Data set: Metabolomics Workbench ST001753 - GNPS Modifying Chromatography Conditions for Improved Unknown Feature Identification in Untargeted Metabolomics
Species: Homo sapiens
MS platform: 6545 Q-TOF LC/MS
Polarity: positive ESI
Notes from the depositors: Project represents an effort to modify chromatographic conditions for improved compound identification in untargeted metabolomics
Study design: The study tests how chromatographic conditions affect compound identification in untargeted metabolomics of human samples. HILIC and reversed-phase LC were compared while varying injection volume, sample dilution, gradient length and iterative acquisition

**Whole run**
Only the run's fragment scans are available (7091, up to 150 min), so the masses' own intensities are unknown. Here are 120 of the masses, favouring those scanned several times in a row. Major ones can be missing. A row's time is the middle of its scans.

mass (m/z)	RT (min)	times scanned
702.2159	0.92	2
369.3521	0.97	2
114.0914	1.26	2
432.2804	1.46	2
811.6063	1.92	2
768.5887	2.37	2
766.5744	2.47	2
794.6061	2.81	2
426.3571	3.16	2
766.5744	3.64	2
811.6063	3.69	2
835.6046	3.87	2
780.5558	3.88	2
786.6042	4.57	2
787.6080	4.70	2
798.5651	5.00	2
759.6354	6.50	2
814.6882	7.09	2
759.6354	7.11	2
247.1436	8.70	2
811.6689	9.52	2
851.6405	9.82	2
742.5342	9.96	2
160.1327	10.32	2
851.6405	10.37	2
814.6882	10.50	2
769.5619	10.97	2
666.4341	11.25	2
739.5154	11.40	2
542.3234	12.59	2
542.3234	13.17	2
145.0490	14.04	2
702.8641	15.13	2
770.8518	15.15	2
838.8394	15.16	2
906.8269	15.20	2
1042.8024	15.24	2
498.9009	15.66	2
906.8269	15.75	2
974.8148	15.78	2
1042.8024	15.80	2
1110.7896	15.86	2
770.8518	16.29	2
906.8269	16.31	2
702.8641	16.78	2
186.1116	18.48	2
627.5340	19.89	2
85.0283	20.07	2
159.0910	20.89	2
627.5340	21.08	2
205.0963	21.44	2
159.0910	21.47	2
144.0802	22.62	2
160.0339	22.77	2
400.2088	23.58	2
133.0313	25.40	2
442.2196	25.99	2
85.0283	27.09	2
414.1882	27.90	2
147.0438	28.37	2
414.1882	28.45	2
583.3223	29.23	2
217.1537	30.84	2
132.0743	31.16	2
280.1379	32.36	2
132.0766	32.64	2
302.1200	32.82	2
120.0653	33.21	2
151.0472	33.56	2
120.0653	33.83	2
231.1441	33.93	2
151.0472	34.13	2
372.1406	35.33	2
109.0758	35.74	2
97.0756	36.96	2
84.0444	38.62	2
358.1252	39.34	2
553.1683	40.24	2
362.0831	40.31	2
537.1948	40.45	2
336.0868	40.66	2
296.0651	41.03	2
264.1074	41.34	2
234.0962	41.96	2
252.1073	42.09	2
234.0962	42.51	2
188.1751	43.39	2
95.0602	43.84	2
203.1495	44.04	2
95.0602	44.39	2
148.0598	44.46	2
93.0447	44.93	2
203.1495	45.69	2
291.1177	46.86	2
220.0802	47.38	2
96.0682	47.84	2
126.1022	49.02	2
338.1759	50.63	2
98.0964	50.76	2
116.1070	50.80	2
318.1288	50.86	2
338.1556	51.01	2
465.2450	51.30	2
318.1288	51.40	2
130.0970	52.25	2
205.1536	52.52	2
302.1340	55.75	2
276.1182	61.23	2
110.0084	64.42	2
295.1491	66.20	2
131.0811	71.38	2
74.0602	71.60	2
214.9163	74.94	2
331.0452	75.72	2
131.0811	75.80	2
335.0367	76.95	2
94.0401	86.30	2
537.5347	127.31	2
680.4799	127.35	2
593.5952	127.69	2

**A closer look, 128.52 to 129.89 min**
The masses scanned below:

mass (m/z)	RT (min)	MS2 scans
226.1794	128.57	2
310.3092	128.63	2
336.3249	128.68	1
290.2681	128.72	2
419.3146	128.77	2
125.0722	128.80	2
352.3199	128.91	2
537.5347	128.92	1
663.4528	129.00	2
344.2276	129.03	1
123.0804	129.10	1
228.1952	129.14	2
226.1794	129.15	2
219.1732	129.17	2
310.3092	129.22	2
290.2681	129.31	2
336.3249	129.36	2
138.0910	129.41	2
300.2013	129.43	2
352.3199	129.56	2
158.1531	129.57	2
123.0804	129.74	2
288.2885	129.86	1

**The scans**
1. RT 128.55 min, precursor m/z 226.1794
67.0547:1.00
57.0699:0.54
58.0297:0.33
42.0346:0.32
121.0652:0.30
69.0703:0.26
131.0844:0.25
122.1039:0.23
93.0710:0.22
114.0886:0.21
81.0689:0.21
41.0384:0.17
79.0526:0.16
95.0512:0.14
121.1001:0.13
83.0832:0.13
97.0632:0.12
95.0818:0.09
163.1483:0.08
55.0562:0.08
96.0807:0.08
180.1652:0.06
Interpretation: C13H24NO2+; most likely C13H23NO2 as [M+H]+. No structure assigned.
Annotated peaks:
m/z 41.0384 C3H5+
m/z 42.0346 C2H4N+
m/z 57.0699 C4H9+
m/z 58.0297 C2H4NO+
m/z 67.0547 C5H7+
m/z 69.0703 C5H9+
m/z 81.0689 C6H9+
m/z 93.0710 C7H9+
m/z 96.0807 C6H10N+
m/z 121.0652 C8H9O+
m/z 121.1001 C9H13+
m/z 131.0844 C10H11+
m/z 163.1483 C12H19+

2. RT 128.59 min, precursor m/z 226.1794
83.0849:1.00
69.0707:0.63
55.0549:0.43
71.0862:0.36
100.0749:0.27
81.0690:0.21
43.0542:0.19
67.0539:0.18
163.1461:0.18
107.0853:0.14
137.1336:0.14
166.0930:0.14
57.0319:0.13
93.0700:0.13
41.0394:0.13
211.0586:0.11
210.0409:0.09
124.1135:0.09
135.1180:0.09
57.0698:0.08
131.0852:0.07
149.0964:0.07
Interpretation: C13H24NO2+; most likely C13H23NO2 as [M+H]+. No structure assigned.
Annotated peaks:
m/z 41.0394 C3H5+
m/z 43.0542 C3H7+
m/z 55.0549 C4H7+
m/z 57.0698 C4H9+
m/z 67.0539 C5H7+
m/z 69.0707 C5H9+
m/z 71.0862 C5H11+
m/z 81.0690 C6H9+
m/z 83.0849 C6H11+
m/z 93.0700 C7H9+
m/z 100.0749 C5H10NO+
m/z 107.0853 C8H11+
m/z 131.0852 C10H11+
m/z 135.1180 C10H15+
m/z 137.1336 C10H17+
m/z 149.0964 C10H13O+

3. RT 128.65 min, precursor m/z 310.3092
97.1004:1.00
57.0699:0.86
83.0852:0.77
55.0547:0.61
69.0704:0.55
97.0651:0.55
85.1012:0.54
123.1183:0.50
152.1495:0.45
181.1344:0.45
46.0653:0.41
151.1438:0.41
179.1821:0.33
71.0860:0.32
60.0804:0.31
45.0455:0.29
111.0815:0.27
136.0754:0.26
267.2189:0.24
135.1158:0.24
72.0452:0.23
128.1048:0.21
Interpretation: Probably FA 20:1 amide, C20H39NO, as [M+H]+.
Annotated peaks:
m/z 46.0653 C2H8N+
m/z 55.0547 C4H7+
m/z 57.0699 C4H9+
m/z 60.0804 C3H10N+
m/z 69.0704 C5H9+
m/z 71.0860 C5H11+
m/z 72.0452 C3H6NO+
m/z 83.0852 C6H11+
m/z 85.1012 C6H13+
m/z 97.0651 C6H9O+
m/z 97.1004 C7H13+
m/z 111.0815 C7H11O+
m/z 135.1158 C10H15+

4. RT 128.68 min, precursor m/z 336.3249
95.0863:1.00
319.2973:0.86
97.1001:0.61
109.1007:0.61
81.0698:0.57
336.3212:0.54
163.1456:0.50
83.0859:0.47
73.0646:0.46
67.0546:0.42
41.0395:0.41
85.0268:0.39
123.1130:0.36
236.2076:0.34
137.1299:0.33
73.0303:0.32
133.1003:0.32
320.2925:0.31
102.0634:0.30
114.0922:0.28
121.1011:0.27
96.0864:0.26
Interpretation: Precursor loses NH3 to 319.2973. Candidate ion formulas, none certain: C22H42NO+, score 0.82. Top candidate: [M+H]+ of C22H41NO. Under C22H42NO+: fragments: 320.2925 C21H38NO+, 319.2973 C22H39O+, 133.1003 C10H13+, 121.1011 C9H13+, 114.0922 C6H12NO+, 109.1007 C8H13+, 97.1001 C7H13+, 95.0863 C7H11+, 83.0859 C6H11+, 81.0698 C6H9+, 73.0646 C4H9O+, 67.0546 C5H7+, 41.0395 C3H5+.

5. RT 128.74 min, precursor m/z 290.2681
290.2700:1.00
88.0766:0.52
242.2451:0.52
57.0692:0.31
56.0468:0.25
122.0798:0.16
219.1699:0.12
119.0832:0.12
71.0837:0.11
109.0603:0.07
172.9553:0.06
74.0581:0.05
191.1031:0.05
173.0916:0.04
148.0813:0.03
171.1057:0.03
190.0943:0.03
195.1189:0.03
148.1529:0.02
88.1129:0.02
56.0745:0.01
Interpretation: Ion formula C16H36NO3+; adduct and structure open. This scan alone may not settle the call.

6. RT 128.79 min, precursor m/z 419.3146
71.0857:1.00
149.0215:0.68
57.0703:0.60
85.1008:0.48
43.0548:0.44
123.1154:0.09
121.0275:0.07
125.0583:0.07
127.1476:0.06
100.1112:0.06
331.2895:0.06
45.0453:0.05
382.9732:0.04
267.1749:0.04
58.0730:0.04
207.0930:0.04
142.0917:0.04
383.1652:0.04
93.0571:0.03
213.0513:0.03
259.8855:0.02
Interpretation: Best ion formula, uncertain: C26H43O4+. The call may need more than this one scan.
Annotated peaks:
m/z 43.0548 C3H7+
m/z 57.0703 C4H9+
m/z 71.0857 C5H11+
m/z 85.1008 C6H13+
m/z 121.0275 C7H5O2+
m/z 127.1476 C9H19+

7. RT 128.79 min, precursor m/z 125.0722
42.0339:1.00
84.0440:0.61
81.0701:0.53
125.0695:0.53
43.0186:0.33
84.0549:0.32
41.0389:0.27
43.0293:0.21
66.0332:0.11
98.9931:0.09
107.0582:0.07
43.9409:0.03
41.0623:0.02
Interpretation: Best ion formula, uncertain: C6H9N2O+.
Annotated peaks:
m/z 41.0389 C3H5+
m/z 42.0339 C2H4N+
m/z 43.0186 C2H3O+
m/z 66.0332 C4H4N+
m/z 84.0440 C4H6NO+
m/z 125.0695 precursor

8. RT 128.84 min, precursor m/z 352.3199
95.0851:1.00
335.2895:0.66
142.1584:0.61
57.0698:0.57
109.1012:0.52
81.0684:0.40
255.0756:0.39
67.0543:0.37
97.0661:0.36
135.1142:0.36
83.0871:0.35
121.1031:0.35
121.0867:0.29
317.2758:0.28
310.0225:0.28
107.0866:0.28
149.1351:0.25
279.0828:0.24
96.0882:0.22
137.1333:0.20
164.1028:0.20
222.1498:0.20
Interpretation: Best ion formula, uncertain: C22H42NO2+.

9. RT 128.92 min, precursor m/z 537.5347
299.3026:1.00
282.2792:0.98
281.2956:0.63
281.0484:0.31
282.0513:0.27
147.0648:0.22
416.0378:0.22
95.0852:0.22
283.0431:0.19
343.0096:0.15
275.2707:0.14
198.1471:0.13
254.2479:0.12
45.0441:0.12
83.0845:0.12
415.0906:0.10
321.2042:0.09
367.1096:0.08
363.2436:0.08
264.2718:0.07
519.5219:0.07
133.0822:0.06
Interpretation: C34H69N2O2+; most likely C34H68N2O2 as [M+H]+. No structure assigned.

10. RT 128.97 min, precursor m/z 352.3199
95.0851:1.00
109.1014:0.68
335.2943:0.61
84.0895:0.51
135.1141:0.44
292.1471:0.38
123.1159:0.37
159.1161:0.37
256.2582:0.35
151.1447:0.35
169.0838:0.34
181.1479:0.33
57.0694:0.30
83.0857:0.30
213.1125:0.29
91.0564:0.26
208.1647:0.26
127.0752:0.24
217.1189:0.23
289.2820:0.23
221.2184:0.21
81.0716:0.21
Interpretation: Ion formula C22H42NO2+; adduct and structure open.

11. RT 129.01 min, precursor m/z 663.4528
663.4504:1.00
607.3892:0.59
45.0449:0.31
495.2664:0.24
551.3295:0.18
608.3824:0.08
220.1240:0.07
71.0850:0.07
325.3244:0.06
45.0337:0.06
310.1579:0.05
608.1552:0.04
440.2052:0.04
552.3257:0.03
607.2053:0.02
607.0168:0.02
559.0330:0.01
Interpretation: C42H64O4P+; most likely C42H63O4P as [M+H]+. No structure assigned. Likely class: Organic phosphoric acids and derivatives.
Structure candidates for C42H63O4P [M+H]+, most likely first:
Tris(2,4-di-tert-butylphenyl)phosphate, CC(C)(C)c1ccc(OP(=O)(Oc2ccc(C(C)(C)C)cc2C(C)(C)C)Oc2ccc(C(C)(C)C)cc2C(C)(C)C)c(C(C)(C)C)c1: 17%
something else: 83%
Annotated peaks:
m/z 45.0337 C2H5O+
m/z 71.0850 C5H11+
m/z 220.1240 C17H16+•
m/z 495.2664 C30H40O4P+
m/z 551.3295 C34H48O4P+
m/z 607.3892 C38H56O4P+
m/z 663.4504 precursor

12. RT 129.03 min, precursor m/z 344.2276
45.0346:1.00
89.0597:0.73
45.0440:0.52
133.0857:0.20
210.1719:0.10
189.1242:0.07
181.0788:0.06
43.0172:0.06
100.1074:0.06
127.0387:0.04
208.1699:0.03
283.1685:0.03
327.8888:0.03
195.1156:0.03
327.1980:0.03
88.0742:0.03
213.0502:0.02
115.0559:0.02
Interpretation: C14H30O8, seen as [M+NH4]+; assigned to heptaethylene glycol, OCCOCCOCCOCCOCCOCCOCCO. Likely class: Organooxygen compounds.
Structure candidates for C14H30O8 [M+NH4]+, most likely first:
heptaethylene glycol, OCCOCCOCCOCCOCCOCCOCCO: 94%
something else: 6%
Annotated peaks:
m/z 43.0172 C2H3O+
m/z 45.0346 C2H5O+
m/z 89.0597 C4H9O2+ (*CCOCCO)
m/z 133.0857 C6H13O3+ (*CCOCCOCCO)

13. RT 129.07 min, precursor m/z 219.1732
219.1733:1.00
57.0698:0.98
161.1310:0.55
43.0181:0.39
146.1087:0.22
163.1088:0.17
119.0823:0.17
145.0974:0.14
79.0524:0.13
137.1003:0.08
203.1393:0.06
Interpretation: Best ion formula, uncertain: C15H23O+. The call may need more than this one scan.
Structure candidates for C15H22O [M+H]+, most likely first:
3,5-Di-tert-butylbenzaldehyde, CC(C)(C)c1cc(C=O)cc(C(C)(C)C)c1: 23%
something else: 77%
Annotated peaks:
m/z 43.0181 C2H3O+
m/z 57.0698 C4H9+
m/z 146.1087 C11H14+•
m/z 219.1733 precursor

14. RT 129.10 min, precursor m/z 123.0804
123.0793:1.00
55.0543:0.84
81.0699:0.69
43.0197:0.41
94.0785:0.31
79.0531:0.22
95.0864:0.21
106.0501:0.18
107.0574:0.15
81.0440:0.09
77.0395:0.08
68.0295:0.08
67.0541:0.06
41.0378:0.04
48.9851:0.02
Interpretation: C8H11O+; most likely C8H10O as [M+H]+. No structure assigned.
Structure candidates for C8H10O [M+H]+, most likely first:
bicyclo[4.2.0]oct-2-en-7-one, O=C1CC2C=CCCC12: 14%
1-methylbicyclo[3.2.0]hept-2-en-6-one, CC12C=CCC1C(=O)C2: 5%
3-methylbicyclo[3.2.0]hept-3-en-6-one, CC1=CC2C(=O)CC2C1: 5%
something else: 76%
Annotated peaks:
m/z 41.0378 C3H5+
m/z 55.0543 C4H7+
m/z 67.0541 C5H7+
m/z 77.0395 C6H5+
m/z 79.0531 C6H7+
m/z 81.0699 C6H9+
m/z 95.0864 C7H11+
m/z 123.0793 precursor

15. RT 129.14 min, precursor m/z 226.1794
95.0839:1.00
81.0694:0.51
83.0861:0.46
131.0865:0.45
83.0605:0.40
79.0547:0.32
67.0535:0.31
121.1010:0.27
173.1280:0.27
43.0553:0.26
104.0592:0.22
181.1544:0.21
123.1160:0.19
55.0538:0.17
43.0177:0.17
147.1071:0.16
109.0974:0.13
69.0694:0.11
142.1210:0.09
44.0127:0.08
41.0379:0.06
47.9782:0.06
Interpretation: Ion formula C13H24NO2+; adduct and structure open.
Annotated peaks:
m/z 41.0379 C3H5+
m/z 43.0177 C2H3O+
m/z 43.0553 C3H7+
m/z 44.0127 CH2NO+
m/z 55.0538 C4H7+
m/z 67.0535 C5H7+
m/z 69.0694 C5H9+
m/z 79.0547 C6H7+
m/z 81.0694 C6H9+
m/z 83.0861 C6H11+
m/z 121.1010 C9H13+
m/z 123.1160 C9H15+
m/z 131.0865 C10H11+

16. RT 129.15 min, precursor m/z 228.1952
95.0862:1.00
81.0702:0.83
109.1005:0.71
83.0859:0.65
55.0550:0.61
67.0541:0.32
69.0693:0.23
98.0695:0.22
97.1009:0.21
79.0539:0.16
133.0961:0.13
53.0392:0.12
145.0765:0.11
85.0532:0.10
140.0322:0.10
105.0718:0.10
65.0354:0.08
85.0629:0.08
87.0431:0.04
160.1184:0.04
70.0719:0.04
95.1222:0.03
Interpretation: C13H26NO2+; most likely C13H25NO2 as [M+H]+. No structure assigned.
Annotated peaks:
m/z 53.0392 C4H5+
m/z 55.0550 C4H7+
m/z 67.0541 C5H7+
m/z 69.0693 C5H9+
m/z 79.0539 C6H7+
m/z 81.0702 C6H9+
m/z 83.0859 C6H11+
m/z 87.0431 C4H7O2+
m/z 95.0862 C7H11+
m/z 97.1009 C7H13+
m/z 109.1005 C8H13+

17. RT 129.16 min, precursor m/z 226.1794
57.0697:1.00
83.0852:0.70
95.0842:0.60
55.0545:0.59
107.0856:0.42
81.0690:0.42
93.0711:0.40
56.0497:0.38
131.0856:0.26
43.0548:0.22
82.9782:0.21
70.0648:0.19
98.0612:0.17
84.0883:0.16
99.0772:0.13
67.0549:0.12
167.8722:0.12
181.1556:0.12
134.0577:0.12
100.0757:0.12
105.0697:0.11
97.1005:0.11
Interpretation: C13H24NO2+; most likely C13H23NO2 as [M+H]+. No structure assigned.
Annotated peaks:
m/z 43.0548 C3H7+
m/z 55.0545 C4H7+
m/z 56.0497 C3H6N+
m/z 57.0697 C4H9+
m/z 67.0549 C5H7+
m/z 70.0648 C4H8N+
m/z 81.0690 C6H9+
m/z 83.0852 C6H11+
m/z 93.0711 C7H9+
m/z 95.0842 C7H11+
m/z 97.1005 C7H13+
m/z 98.0612 C5H8NO+
m/z 100.0757 C5H10NO+
m/z 105.0697 C8H9+
m/z 107.0856 C8H11+
m/z 131.0856 C10H11+

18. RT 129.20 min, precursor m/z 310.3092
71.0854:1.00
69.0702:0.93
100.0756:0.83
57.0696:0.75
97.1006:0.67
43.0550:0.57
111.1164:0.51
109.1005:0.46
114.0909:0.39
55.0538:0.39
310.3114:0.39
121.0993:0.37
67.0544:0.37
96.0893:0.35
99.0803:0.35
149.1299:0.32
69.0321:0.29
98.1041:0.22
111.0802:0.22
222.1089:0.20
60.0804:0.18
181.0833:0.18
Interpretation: Probably FA 20:1 amide, C20H39NO, as [M+H]+.
Annotated peaks:
m/z 43.0550 C3H7+
m/z 55.0538 C4H7+
m/z 57.0696 C4H9+
m/z 60.0804 C3H10N+
m/z 67.0544 C5H7+
m/z 69.0702 C5H9+
m/z 71.0854 C5H11+
m/z 97.1006 C7H13+
m/z 99.0803 C6H11O+
m/z 100.0756 C5H10NO+
m/z 109.1005 C8H13+
m/z 111.0802 C7H11O+
m/z 111.1164 C8H15+
m/z 114.0909 C6H12NO+
m/z 310.3114 precursor

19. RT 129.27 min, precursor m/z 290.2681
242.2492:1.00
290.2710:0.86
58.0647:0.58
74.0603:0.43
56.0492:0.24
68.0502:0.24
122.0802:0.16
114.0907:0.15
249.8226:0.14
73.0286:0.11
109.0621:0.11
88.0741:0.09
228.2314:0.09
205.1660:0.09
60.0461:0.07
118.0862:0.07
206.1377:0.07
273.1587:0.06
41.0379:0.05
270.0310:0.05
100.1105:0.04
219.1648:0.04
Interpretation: C16H36NO3+; most likely C16H35NO3 as [M+H]+. No structure assigned.
Structure candidates, most likely first:
16-hydroxypalmitic acid, O=C(O)CCCCCCCCCCCCCCCO as [M+NH4]+: 18%
N,N-bis(2-hydroxyethyl)dodecan-1-amine oxide, CCCCCCCCCCCC[N+]([O-])(CCO)CCO as [M+H]+: 5%
something else: 77%
Annotated peaks:
m/z 41.0379 C3H5+
m/z 56.0492 C3H6N+
m/z 58.0647 C3H8N+
m/z 68.0502 C4H6N+
m/z 73.0286 C3H5O2+
m/z 74.0603 C3H8NO+
m/z 114.0907 C6H12NO+
m/z 118.0862 C5H12NO2+
m/z 122.0802 C4H12NO3+
m/z 228.2314 C14H30NO+
m/z 242.2492 C15H32NO+
m/z 290.2710 precursor

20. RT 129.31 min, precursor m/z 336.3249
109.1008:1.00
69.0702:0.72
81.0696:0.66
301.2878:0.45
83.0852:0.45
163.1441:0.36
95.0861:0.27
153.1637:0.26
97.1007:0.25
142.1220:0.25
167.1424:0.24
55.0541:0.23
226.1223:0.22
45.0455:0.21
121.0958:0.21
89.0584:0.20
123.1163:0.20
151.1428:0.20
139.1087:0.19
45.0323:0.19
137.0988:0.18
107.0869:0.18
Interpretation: Best ion formula, uncertain: C22H42NO+.
Annotated peaks:
m/z 45.0323 C2H5O+
m/z 55.0541 C4H7+
m/z 69.0702 C5H9+
m/z 81.0696 C6H9+
m/z 83.0852 C6H11+
m/z 95.0861 C7H11+
m/z 97.1007 C7H13+
m/z 109.1008 C8H13+
m/z 123.1163 C9H15+
m/z 142.1220 C8H16NO+
m/z 153.1637 C11H21+
m/z 167.1424 C11H19O+
m/z 301.2878 C22H37+

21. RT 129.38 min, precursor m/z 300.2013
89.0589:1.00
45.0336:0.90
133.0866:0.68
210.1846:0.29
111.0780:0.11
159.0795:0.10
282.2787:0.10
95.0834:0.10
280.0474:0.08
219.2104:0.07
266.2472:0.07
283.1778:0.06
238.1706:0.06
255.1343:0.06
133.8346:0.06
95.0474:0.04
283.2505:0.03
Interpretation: [M+NH4]+ of C12H26O7, probably Hexaethylene glycol, OCCOCCOCCOCCOCCOCCO.
Structure candidates for C12H26O7 [M+NH4]+, most likely first:
Hexaethylene glycol, OCCOCCOCCOCCOCCOCCO: 87%
something else: 13%
Annotated peaks:
m/z 45.0336 C2H5O+
m/z 89.0589 C4H9O2+ (*CCOCCO)
m/z 133.0866 C6H13O3+ (*CCOCCOCCO)
m/z 159.0795 C11H11O+

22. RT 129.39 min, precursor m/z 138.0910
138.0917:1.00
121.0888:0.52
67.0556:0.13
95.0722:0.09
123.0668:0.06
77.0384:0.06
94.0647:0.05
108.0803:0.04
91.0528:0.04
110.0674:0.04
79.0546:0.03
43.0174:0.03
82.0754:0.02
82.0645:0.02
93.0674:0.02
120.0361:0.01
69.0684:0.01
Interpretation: C8H12NO+; most likely C8H11NO as [M+H]+. No structure assigned.
Structure candidates for C8H12NO [M]+, most likely first:
1-hydroxy-3,4,5-trimethylpyridin-1-ium, Cc1c[n+](O)cc(C)c1C: 9%
1-hydroxy-2,4,5-trimethylpyridin-1-ium, Cc1cc(C)[n+](O)cc1C: 6%
1-hydroxy-2,4,6-trimethylpyridin-1-ium, Cc1cc(C)[n+](O)c(C)c1: 6%
1-hydroxy-2,3,4-trimethylpyridin-1-ium, Cc1cc[n+](O)c(C)c1C: 5%
something else: 74%
Annotated peaks:
m/z 43.0174 C2H3O+
m/z 77.0384 C6H5+
m/z 79.0546 C6H7+
m/z 82.0645 C5H8N+
m/z 94.0647 C6H8N+
m/z 108.0803 C7H10N+
m/z 121.0888 C8H11N+•
m/z 123.0668 C7H9NO+•
m/z 138.0917 precursor

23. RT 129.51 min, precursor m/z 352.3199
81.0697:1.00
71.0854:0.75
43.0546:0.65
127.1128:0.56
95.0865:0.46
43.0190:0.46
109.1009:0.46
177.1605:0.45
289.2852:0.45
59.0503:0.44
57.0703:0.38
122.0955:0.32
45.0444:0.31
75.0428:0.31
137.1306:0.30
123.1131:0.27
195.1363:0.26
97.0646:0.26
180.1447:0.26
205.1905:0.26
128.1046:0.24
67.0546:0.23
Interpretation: Best ion formula, uncertain: C22H42NO2+.
Annotated peaks:
m/z 43.0190 C2H3O+
m/z 43.0546 C3H7+
m/z 57.0703 C4H9+
m/z 59.0503 C3H7O+
m/z 67.0546 C5H7+
m/z 71.0854 C5H11+
m/z 75.0428 C3H7O2+
m/z 81.0697 C6H9+
m/z 95.0865 C7H11+
m/z 97.0646 C6H9O+
m/z 109.1009 C8H13+
m/z 122.0955 C8H12N+
m/z 127.1128 C8H15O+
m/z 195.1363 C12H19O2+

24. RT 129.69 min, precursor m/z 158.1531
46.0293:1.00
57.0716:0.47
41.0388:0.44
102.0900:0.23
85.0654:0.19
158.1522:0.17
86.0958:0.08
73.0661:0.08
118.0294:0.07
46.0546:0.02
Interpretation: C9H20NO+; most likely C9H19NO as [M+H]+. No structure assigned. Likely class: Carboxylic acids and derivatives.
Annotated peaks:
m/z 41.0388 C3H5+
m/z 46.0293 CH4NO+
m/z 85.0654 C5H9O+
m/z 86.0958 C5H12N+
m/z 102.0900 C5H12NO+
m/z 158.1522 precursor

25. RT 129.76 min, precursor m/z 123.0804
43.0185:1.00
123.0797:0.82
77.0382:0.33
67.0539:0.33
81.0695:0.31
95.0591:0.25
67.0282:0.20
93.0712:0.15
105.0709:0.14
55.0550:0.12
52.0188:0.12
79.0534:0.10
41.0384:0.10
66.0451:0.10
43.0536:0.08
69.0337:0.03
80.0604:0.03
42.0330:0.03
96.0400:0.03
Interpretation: Ion formula C8H11O+; adduct and structure open.
Annotated peaks:
m/z 41.0384 C3H5+
m/z 43.0185 C2H3O+
m/z 43.0536 C3H7+
m/z 55.0550 C4H7+
m/z 67.0539 C5H7+
m/z 77.0382 C6H5+
m/z 79.0534 C6H7+
m/z 81.0695 C6H9+
m/z 105.0709 C8H9+
m/z 123.0797 precursor

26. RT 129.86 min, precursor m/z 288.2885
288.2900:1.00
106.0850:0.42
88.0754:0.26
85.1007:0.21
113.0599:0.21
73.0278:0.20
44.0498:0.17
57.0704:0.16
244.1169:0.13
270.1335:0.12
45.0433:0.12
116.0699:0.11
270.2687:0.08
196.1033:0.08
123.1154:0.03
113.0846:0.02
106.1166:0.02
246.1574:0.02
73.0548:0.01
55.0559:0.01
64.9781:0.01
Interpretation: C17H38NO2+; most likely C17H37NO2 as [M+H]+. No structure assigned.
Structure candidates for C17H34O2 [M+NH4]+, most likely first:
Methyl hexadecanoate, CCCCCCCCCCCCCCCC(=O)OC: 19%
FA 17:0, CCCCCCCCCCCCCCCCC(=O)O: 4%
something else: 77%
Annotated peaks:
m/z 44.0498 C2H6N+
m/z 57.0704 C4H9+
m/z 73.0278 C3H5O2+
m/z 85.1007 C6H13+
m/z 88.0754 C4H10NO+
m/z 106.0850 C4H12NO2+
m/z 288.2900 precursor

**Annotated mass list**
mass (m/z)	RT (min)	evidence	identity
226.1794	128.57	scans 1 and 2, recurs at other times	probably C13H23NO2 [M+H]+ (perhaps background, or a peak's tail)
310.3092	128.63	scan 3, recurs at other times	likely FA 20:1 amide, C20H39NO [M+H]+ (perhaps background, or a peak's tail)
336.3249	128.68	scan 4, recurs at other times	unknown (perhaps background, or a peak's tail)
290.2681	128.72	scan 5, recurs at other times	probably C16H36NO3+ (perhaps background, or a peak's tail)
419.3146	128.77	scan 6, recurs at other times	tentatively C26H43O4+ (perhaps background, or a peak's tail)
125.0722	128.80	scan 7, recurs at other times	tentatively C6H9N2O+ (perhaps background, or a peak's tail)
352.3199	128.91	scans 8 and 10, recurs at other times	tentatively C22H42NO2+ (perhaps background, or a peak's tail)
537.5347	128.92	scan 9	probably C34H68N2O2 [M+H]+
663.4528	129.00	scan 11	probably C42H63O4P [M+H]+
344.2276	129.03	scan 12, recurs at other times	heptaethylene glycol, C14H30O8 [M+NH4]+, usually a lab contaminant (perhaps background, or a peak's tail)
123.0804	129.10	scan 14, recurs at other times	probably C8H10O [M+H]+ (perhaps background, or a peak's tail)
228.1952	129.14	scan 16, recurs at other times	probably C13H25NO2 [M+H]+ (perhaps background, or a peak's tail)
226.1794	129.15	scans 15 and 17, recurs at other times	probably C13H23NO2 [M+H]+ (perhaps background, or a peak's tail)
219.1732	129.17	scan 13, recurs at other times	tentatively C15H23O+ (perhaps background, or a peak's tail)
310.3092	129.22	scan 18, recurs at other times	likely FA 20:1 amide, C20H39NO [M+H]+, usually a lab contaminant (perhaps background, or a peak's tail)
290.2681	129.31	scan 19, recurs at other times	probably C16H35NO3 [M+H]+ (perhaps background, or a peak's tail)
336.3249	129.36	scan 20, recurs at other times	tentatively C22H42NO+ (perhaps background, or a peak's tail)
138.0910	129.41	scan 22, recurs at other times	probably C8H11NO [M+H]+ (perhaps background, or a peak's tail)
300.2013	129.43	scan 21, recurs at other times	likely Hexaethylene glycol, C12H26O7 [M+NH4]+, usually a lab contaminant (perhaps background, or a peak's tail)
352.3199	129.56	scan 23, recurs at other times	tentatively C22H42NO2+ (perhaps background, or a peak's tail)
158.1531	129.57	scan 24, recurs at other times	probably C9H19NO [M+H]+ (perhaps background, or a peak's tail)
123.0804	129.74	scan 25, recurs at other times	C8H11O+ (perhaps background, or a peak's tail)
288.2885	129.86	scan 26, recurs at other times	probably C17H37NO2 [M+H]+ (perhaps background, or a peak's tail)